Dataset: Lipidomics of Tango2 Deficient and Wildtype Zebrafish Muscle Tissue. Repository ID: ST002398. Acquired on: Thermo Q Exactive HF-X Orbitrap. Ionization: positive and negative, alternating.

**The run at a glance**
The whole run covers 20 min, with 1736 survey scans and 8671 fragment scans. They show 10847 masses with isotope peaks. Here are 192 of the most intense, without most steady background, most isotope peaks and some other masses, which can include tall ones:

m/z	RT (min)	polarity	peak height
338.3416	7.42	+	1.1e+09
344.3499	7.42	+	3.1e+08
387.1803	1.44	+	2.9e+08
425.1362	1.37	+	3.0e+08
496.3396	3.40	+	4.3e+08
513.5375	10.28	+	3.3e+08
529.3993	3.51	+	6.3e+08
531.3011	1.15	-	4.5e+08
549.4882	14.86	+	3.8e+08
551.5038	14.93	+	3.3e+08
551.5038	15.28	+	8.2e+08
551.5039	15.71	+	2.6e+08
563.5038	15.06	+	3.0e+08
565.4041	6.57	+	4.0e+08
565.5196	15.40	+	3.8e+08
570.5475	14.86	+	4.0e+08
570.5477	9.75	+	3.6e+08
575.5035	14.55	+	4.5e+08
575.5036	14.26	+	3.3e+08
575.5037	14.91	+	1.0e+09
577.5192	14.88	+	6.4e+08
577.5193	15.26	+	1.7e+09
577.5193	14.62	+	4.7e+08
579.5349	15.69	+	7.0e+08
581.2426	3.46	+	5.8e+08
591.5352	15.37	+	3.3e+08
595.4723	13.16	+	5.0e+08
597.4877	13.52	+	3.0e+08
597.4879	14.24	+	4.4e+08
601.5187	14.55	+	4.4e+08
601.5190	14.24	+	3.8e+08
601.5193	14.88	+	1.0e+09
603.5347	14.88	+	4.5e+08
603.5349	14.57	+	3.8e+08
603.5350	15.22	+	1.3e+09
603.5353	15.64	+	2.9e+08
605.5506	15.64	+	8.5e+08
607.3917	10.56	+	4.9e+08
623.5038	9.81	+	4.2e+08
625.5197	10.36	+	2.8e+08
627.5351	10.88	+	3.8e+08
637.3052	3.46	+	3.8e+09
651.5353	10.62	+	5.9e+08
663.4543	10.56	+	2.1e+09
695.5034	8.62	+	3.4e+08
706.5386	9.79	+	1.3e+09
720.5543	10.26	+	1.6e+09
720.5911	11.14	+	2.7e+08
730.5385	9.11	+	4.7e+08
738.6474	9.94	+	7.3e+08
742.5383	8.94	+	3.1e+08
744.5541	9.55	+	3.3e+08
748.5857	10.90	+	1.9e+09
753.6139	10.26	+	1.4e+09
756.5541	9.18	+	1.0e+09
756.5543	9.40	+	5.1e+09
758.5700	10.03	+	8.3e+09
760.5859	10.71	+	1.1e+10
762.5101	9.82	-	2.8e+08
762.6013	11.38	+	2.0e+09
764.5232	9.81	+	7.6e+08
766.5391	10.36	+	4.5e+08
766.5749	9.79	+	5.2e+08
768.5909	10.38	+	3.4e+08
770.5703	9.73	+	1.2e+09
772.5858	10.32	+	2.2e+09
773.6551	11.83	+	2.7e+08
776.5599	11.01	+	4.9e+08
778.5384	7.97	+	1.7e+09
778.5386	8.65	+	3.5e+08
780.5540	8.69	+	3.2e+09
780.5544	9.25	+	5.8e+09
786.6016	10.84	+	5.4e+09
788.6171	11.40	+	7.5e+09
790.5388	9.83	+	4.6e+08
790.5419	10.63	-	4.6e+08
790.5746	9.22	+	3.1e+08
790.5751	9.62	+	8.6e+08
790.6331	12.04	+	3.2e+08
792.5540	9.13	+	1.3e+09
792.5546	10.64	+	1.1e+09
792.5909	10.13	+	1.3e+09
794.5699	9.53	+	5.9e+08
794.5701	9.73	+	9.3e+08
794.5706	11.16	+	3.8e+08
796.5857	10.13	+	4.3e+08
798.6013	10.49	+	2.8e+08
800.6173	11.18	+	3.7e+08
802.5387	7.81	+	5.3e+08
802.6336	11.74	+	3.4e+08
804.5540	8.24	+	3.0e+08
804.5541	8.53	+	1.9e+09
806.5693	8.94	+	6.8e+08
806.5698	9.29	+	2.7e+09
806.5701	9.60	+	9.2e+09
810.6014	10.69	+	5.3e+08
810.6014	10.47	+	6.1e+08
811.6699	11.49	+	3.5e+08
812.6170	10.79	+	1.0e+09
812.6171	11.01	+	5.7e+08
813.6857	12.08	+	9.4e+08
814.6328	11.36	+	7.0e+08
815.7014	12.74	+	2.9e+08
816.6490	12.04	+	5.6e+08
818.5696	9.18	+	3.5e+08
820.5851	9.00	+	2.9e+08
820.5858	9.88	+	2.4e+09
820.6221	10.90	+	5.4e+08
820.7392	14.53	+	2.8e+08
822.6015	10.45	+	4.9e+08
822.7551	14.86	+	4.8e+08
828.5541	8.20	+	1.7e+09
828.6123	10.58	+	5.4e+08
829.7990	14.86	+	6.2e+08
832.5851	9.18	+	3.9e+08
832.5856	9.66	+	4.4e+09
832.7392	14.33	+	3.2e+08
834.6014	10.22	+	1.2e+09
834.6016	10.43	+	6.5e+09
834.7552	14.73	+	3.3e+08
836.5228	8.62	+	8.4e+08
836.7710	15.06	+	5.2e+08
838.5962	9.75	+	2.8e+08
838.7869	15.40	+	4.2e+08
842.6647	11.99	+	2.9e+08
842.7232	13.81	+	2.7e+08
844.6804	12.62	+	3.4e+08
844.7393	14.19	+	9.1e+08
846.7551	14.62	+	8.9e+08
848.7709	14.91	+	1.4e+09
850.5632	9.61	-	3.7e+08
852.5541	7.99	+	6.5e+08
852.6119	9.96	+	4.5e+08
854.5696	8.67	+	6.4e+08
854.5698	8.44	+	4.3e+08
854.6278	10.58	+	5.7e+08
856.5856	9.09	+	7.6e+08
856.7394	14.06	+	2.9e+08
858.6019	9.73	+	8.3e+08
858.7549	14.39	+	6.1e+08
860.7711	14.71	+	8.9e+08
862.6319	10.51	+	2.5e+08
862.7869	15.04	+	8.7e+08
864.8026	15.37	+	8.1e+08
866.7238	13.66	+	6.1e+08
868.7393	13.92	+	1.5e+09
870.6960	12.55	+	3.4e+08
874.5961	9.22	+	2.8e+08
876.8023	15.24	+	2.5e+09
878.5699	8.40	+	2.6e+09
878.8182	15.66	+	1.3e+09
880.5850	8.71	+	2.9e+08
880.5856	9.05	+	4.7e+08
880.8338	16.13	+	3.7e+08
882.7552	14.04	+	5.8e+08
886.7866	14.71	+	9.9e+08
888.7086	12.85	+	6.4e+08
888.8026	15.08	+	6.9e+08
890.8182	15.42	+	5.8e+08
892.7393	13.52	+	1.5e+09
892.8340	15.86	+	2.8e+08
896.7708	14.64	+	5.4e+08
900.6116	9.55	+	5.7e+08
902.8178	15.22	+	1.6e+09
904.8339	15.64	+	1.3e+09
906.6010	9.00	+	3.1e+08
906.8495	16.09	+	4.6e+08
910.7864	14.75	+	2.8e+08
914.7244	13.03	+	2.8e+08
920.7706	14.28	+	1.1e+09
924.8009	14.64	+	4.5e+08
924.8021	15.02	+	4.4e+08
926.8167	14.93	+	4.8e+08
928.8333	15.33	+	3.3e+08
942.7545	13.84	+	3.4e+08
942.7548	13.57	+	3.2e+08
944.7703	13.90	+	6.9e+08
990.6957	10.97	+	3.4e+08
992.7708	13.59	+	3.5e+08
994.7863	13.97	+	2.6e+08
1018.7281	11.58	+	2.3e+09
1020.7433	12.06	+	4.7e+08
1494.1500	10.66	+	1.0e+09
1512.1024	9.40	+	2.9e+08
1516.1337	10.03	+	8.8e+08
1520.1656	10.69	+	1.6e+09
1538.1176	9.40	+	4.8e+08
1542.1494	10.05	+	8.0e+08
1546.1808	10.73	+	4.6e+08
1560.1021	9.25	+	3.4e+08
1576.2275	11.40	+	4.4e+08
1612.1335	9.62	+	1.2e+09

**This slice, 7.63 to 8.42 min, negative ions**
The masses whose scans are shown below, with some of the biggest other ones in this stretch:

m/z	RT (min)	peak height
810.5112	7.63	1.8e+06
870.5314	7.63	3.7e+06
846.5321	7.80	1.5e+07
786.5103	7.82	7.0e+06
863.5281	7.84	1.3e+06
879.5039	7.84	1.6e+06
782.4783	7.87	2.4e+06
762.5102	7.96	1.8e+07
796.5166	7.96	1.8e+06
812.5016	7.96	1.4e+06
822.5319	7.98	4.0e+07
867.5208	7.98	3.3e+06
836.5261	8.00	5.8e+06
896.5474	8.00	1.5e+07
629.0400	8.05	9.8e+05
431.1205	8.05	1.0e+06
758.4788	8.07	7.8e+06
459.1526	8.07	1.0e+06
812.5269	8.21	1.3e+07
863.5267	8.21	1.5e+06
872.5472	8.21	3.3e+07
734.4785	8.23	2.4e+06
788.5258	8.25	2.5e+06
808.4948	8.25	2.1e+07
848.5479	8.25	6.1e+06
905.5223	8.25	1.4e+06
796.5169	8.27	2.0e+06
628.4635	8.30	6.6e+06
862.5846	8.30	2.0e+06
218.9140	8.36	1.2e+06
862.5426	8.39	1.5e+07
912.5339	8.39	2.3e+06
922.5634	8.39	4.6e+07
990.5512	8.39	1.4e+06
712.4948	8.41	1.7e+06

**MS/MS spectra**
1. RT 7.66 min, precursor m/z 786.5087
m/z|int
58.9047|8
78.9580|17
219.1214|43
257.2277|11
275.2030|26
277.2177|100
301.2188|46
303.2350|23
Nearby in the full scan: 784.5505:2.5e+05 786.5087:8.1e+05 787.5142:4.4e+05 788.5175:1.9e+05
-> Ion C45H73NO8P-, likely [M-H]- of C45H74NO8P; structure open. Confidence 0.95. Likely class: Glycerophospholipids.
Structure candidates for C45H74NO8P [M-H]-, most likely first: 0.18 CCC=CCC=CCC=CCC=CCC=CCCCC(=O)OC(COC(=O)CCCCC=CCC=CCC=CCCCCC)COP(=O)(O)OCCN(C)C | 0.17 CCC=CCC=CCC=CCC=CCC=CCCCC(=O)OCC(COP(=O)(O)OCCN(C)C)OC(=O)CCCCCCCC=CCC=CCC=CCC | 0.65 none of these
Fragment ions: 257.2277: C19H29- | 275.2030: C18H27O2- | 277.2177: C18H29O2- | 301.2188: C20H29O2- | 303.2350: C20H31O2-

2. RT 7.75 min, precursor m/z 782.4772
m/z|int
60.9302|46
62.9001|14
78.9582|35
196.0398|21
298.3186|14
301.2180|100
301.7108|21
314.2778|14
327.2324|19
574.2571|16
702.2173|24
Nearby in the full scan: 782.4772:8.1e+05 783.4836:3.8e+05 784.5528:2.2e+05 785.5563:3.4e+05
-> Lipid: PE 20:5_20:5 (C45H70NO8P, [M-H]-). Double-bond positions are not determined.
Fragment ions: 196.0398: C5H11NO5P- | 301.2180: C20H29O2- | 327.2324: C15H36O5P-

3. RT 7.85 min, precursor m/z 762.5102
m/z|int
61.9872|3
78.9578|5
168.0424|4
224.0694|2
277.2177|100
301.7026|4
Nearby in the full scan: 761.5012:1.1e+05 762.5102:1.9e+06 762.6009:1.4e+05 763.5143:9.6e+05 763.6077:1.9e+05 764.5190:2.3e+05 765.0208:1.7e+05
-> Ion C43H73NO8P-, likely [M-H]- of C43H74NO8P; structure open. Confidence 0.93. Likely class: Glycerophospholipids. A better scan would help confirm this.
Fragment ions: 277.2177: C18H29O2-

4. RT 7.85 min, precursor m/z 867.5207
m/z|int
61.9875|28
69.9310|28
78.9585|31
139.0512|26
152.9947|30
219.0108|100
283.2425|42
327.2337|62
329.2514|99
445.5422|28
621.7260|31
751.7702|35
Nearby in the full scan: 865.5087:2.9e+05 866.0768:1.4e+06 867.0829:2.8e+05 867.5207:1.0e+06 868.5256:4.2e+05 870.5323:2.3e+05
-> Ion formula C50H76O10P-; adduct and structure open.

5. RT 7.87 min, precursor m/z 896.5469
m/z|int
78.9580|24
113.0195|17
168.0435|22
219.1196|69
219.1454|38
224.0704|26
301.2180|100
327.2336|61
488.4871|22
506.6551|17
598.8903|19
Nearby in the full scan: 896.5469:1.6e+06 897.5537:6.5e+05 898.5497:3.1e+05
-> Best ion formula, uncertain: C51H79NO10P-. Confidence 0.59.
Fragment ions: 168.0435: C4H11NO4P- | 219.1196: C17H15- | 224.0704: C7H15NO5P- | 301.2180: C20H29O2- | 327.2336: C22H31O2- | 488.4871: C33H62NO-

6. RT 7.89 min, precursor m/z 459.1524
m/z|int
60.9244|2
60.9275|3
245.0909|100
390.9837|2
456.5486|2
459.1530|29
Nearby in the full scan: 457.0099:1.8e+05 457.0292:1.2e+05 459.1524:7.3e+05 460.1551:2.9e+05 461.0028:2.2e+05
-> Tentative formulas, best first: C21H23N4O8- 0.38.

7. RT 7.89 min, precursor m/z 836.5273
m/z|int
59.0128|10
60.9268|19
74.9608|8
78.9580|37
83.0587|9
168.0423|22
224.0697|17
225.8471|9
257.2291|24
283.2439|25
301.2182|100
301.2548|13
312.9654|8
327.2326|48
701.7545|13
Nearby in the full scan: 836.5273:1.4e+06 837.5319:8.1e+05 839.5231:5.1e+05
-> Ion C49H75NO8P-, likely [M-H]- of C49H76NO8P; structure open. Confidence 0.95. Likely class: Glycerophospholipids.
Fragment ions: 224.0697: C7H15NO5P- | 257.2291: C19H29- | 283.2439: C21H31- | 301.2182: C20H29O2- | 301.2548: C21H33O- | 327.2326: C15H36O5P-

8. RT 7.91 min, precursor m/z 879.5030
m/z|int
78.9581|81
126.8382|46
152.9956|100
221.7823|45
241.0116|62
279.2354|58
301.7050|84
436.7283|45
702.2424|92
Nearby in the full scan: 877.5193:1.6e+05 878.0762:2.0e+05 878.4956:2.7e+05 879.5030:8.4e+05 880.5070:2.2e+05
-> Ion C47H76O13P-, likely [M+CH3COO]- of C45H73O11P; structure open. Much of the strong signal is not assigned to this ion.

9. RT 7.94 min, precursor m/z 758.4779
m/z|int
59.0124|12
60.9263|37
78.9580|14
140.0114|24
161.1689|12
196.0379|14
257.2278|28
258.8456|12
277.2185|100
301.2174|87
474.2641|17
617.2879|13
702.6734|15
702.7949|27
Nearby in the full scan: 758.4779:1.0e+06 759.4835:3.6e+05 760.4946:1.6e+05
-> Fragments are those of a phosphatidylethanolamine. Mass fits PE 18:3_20:5, C43H70NO8P, as [M-H]-.
Fragment ions: 140.0114: C2H7NO4P- | 196.0379: C5H11NO5P- | 257.2278: C19H29- | 277.2185: C18H29O2- | 301.2174: C20H29O2- | 474.2641: C23H41NO7P-

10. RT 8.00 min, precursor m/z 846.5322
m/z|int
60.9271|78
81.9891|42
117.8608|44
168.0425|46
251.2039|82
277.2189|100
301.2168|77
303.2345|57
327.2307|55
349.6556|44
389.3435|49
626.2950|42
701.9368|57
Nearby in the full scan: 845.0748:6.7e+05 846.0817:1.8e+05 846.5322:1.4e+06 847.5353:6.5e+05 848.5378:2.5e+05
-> Ion C47H77NO10P-, likely [M+HCOO]- of C46H76NO8P; structure open. A better scan would help confirm this. Confidence 0.84.
Fragment ions: 168.0425: C8H8O4-• | 277.2189: C18H29O2- | 303.2345: C20H31O2- | 327.2307: C15H36O5P- | 389.3435: C26H45O2-

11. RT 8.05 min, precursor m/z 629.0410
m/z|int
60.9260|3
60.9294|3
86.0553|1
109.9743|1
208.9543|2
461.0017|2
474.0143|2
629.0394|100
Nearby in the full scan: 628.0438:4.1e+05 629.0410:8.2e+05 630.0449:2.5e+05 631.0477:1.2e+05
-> Likely inorganic or metal-containing ion. Confidence 0.65.

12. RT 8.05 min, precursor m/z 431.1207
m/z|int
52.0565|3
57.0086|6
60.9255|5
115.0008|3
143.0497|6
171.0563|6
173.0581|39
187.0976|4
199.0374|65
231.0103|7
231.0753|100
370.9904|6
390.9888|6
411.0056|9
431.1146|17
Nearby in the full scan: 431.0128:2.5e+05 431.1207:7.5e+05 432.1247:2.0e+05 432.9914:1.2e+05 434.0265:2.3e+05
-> Tentative formulas, best first: C19H19N4O8- 0.24.

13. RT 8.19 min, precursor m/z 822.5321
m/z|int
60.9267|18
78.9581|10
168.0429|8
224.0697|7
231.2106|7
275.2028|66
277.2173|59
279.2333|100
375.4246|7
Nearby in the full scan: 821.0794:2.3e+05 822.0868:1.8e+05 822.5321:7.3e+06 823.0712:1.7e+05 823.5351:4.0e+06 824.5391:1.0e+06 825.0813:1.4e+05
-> Ion C45H77NO10P-, likely [M+HCOO]- of C44H76NO8P; structure open. Confidence 0.92.
Fragment ions: 168.0429: C4H11NO4P- | 224.0697: C7H15NO5P- | 275.2028: C18H27O2- | 277.2173: C18H29O2- | 279.2333: C18H31O2-

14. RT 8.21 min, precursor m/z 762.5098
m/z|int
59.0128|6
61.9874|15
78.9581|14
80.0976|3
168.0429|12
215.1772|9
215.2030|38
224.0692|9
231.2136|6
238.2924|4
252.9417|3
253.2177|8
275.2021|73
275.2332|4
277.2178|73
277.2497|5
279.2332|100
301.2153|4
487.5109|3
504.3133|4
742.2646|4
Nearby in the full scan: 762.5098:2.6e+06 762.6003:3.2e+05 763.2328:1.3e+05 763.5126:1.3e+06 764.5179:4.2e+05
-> Best ion formula, uncertain: C43H73NO8P-. Confidence 0.84. Likely class: Glycerophospholipids. A better scan would help confirm this.
Fragment ions: 168.0429: C4H11NO4P- | 215.2030: C13H27O2- | 224.0692: C7H15NO5P- | 231.2136: C17H27- | 253.2177: C16H29O2- | 275.2021: C18H27O2- | 277.2178: C18H29O2- | 279.2332: C18H31O2- | 504.3133: C25H47NO7P-

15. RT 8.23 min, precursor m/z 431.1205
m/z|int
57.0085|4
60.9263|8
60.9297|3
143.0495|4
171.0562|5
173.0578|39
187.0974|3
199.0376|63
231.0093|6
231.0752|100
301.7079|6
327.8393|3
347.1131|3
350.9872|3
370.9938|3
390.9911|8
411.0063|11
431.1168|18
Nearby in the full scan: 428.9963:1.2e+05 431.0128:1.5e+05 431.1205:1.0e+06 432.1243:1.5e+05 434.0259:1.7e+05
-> Small ions: 173.0578 C6H9N2O4-. Tentative formulas, best first: C19H19N4O8- 0.10.

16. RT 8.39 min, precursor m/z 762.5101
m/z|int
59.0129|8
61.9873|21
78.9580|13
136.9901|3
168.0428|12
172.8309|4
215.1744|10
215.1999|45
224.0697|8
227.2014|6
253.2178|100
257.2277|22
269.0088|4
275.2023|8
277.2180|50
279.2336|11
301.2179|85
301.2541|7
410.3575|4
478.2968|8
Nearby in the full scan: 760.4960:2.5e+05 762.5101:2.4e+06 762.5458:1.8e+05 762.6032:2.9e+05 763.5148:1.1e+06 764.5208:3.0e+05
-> Best ion formula, uncertain: C43H73NO8P-. This spectrum alone may not be enough to confirm it. Confidence 0.67.
Fragment ions: 168.0428: C8H8O4-• | 224.0697: C7H15NO5P- | 253.2178: C16H29O2- | 257.2277: C19H29- | 275.2023: C18H27O2- | 277.2180: C18H29O2- | 279.2336: C18H31O2- | 301.2179: C20H29O2- | 301.2541: C21H33O- | 478.2968: C23H45NO7P-

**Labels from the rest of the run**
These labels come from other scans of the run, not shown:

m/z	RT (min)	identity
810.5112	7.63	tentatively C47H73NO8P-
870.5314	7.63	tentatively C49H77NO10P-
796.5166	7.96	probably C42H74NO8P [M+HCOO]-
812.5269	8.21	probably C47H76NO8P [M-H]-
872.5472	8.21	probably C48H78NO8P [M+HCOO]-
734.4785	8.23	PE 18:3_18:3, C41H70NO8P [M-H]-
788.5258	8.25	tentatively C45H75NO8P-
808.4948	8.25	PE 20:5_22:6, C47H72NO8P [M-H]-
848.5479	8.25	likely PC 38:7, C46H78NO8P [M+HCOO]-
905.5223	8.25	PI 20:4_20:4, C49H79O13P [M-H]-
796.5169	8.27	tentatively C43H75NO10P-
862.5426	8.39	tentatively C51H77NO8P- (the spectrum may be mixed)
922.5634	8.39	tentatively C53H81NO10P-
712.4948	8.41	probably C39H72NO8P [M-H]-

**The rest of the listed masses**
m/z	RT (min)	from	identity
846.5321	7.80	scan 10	probably C46H76NO8P [M+HCOO]-
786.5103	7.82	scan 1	probably C45H74NO8P [M-H]-
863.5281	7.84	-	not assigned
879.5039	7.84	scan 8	probably C45H73O11P [M+CH3COO]- (the spectrum may be mixed)
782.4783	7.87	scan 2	PE 20:5_20:5, C45H70NO8P [M-H]-
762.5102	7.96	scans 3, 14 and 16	probably C43H74NO8P [M-H]-
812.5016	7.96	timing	probably [M+Cl]- of the molecule that gives 822.5319 (C44H76NO8P)
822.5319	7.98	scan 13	probably C44H76NO8P [M+HCOO]-
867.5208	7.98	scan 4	probably C50H76O10P-
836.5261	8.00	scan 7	probably C49H76NO8P [M-H]-
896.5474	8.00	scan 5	tentatively C51H79NO10P-
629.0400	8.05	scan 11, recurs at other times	probably an inorganic or metal-containing ion (perhaps background, or a peak's tail)
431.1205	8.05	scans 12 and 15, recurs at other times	not assigned (perhaps background, or a peak's tail)
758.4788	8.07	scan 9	PE 18:3_20:5, C43H70NO8P [M-H]-
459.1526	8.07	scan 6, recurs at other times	not assigned (perhaps background, or a peak's tail)
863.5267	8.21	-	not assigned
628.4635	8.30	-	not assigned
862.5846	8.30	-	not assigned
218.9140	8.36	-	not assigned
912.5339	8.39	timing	probably [M+Cl]- of the molecule that gives 922.5634 (tentatively C52H80NO8P)
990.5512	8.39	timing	probably [M+HCOO+HCOONa]- of the molecule that gives 922.5634 (tentatively C52H80NO8P)

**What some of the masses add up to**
- At 7.98 min, 2 masses probably come from one molecule, C44H76NO8P: 822.5319 [M+HCOO]- and 812.5016 [M+Cl]-.
- At 8.39 min, 3 masses probably come from one molecule, C52H80NO8P: 922.5634 [M+HCOO]-, 912.5339 [M+Cl]- and 990.5512 [M+HCOO+HCOONa]-.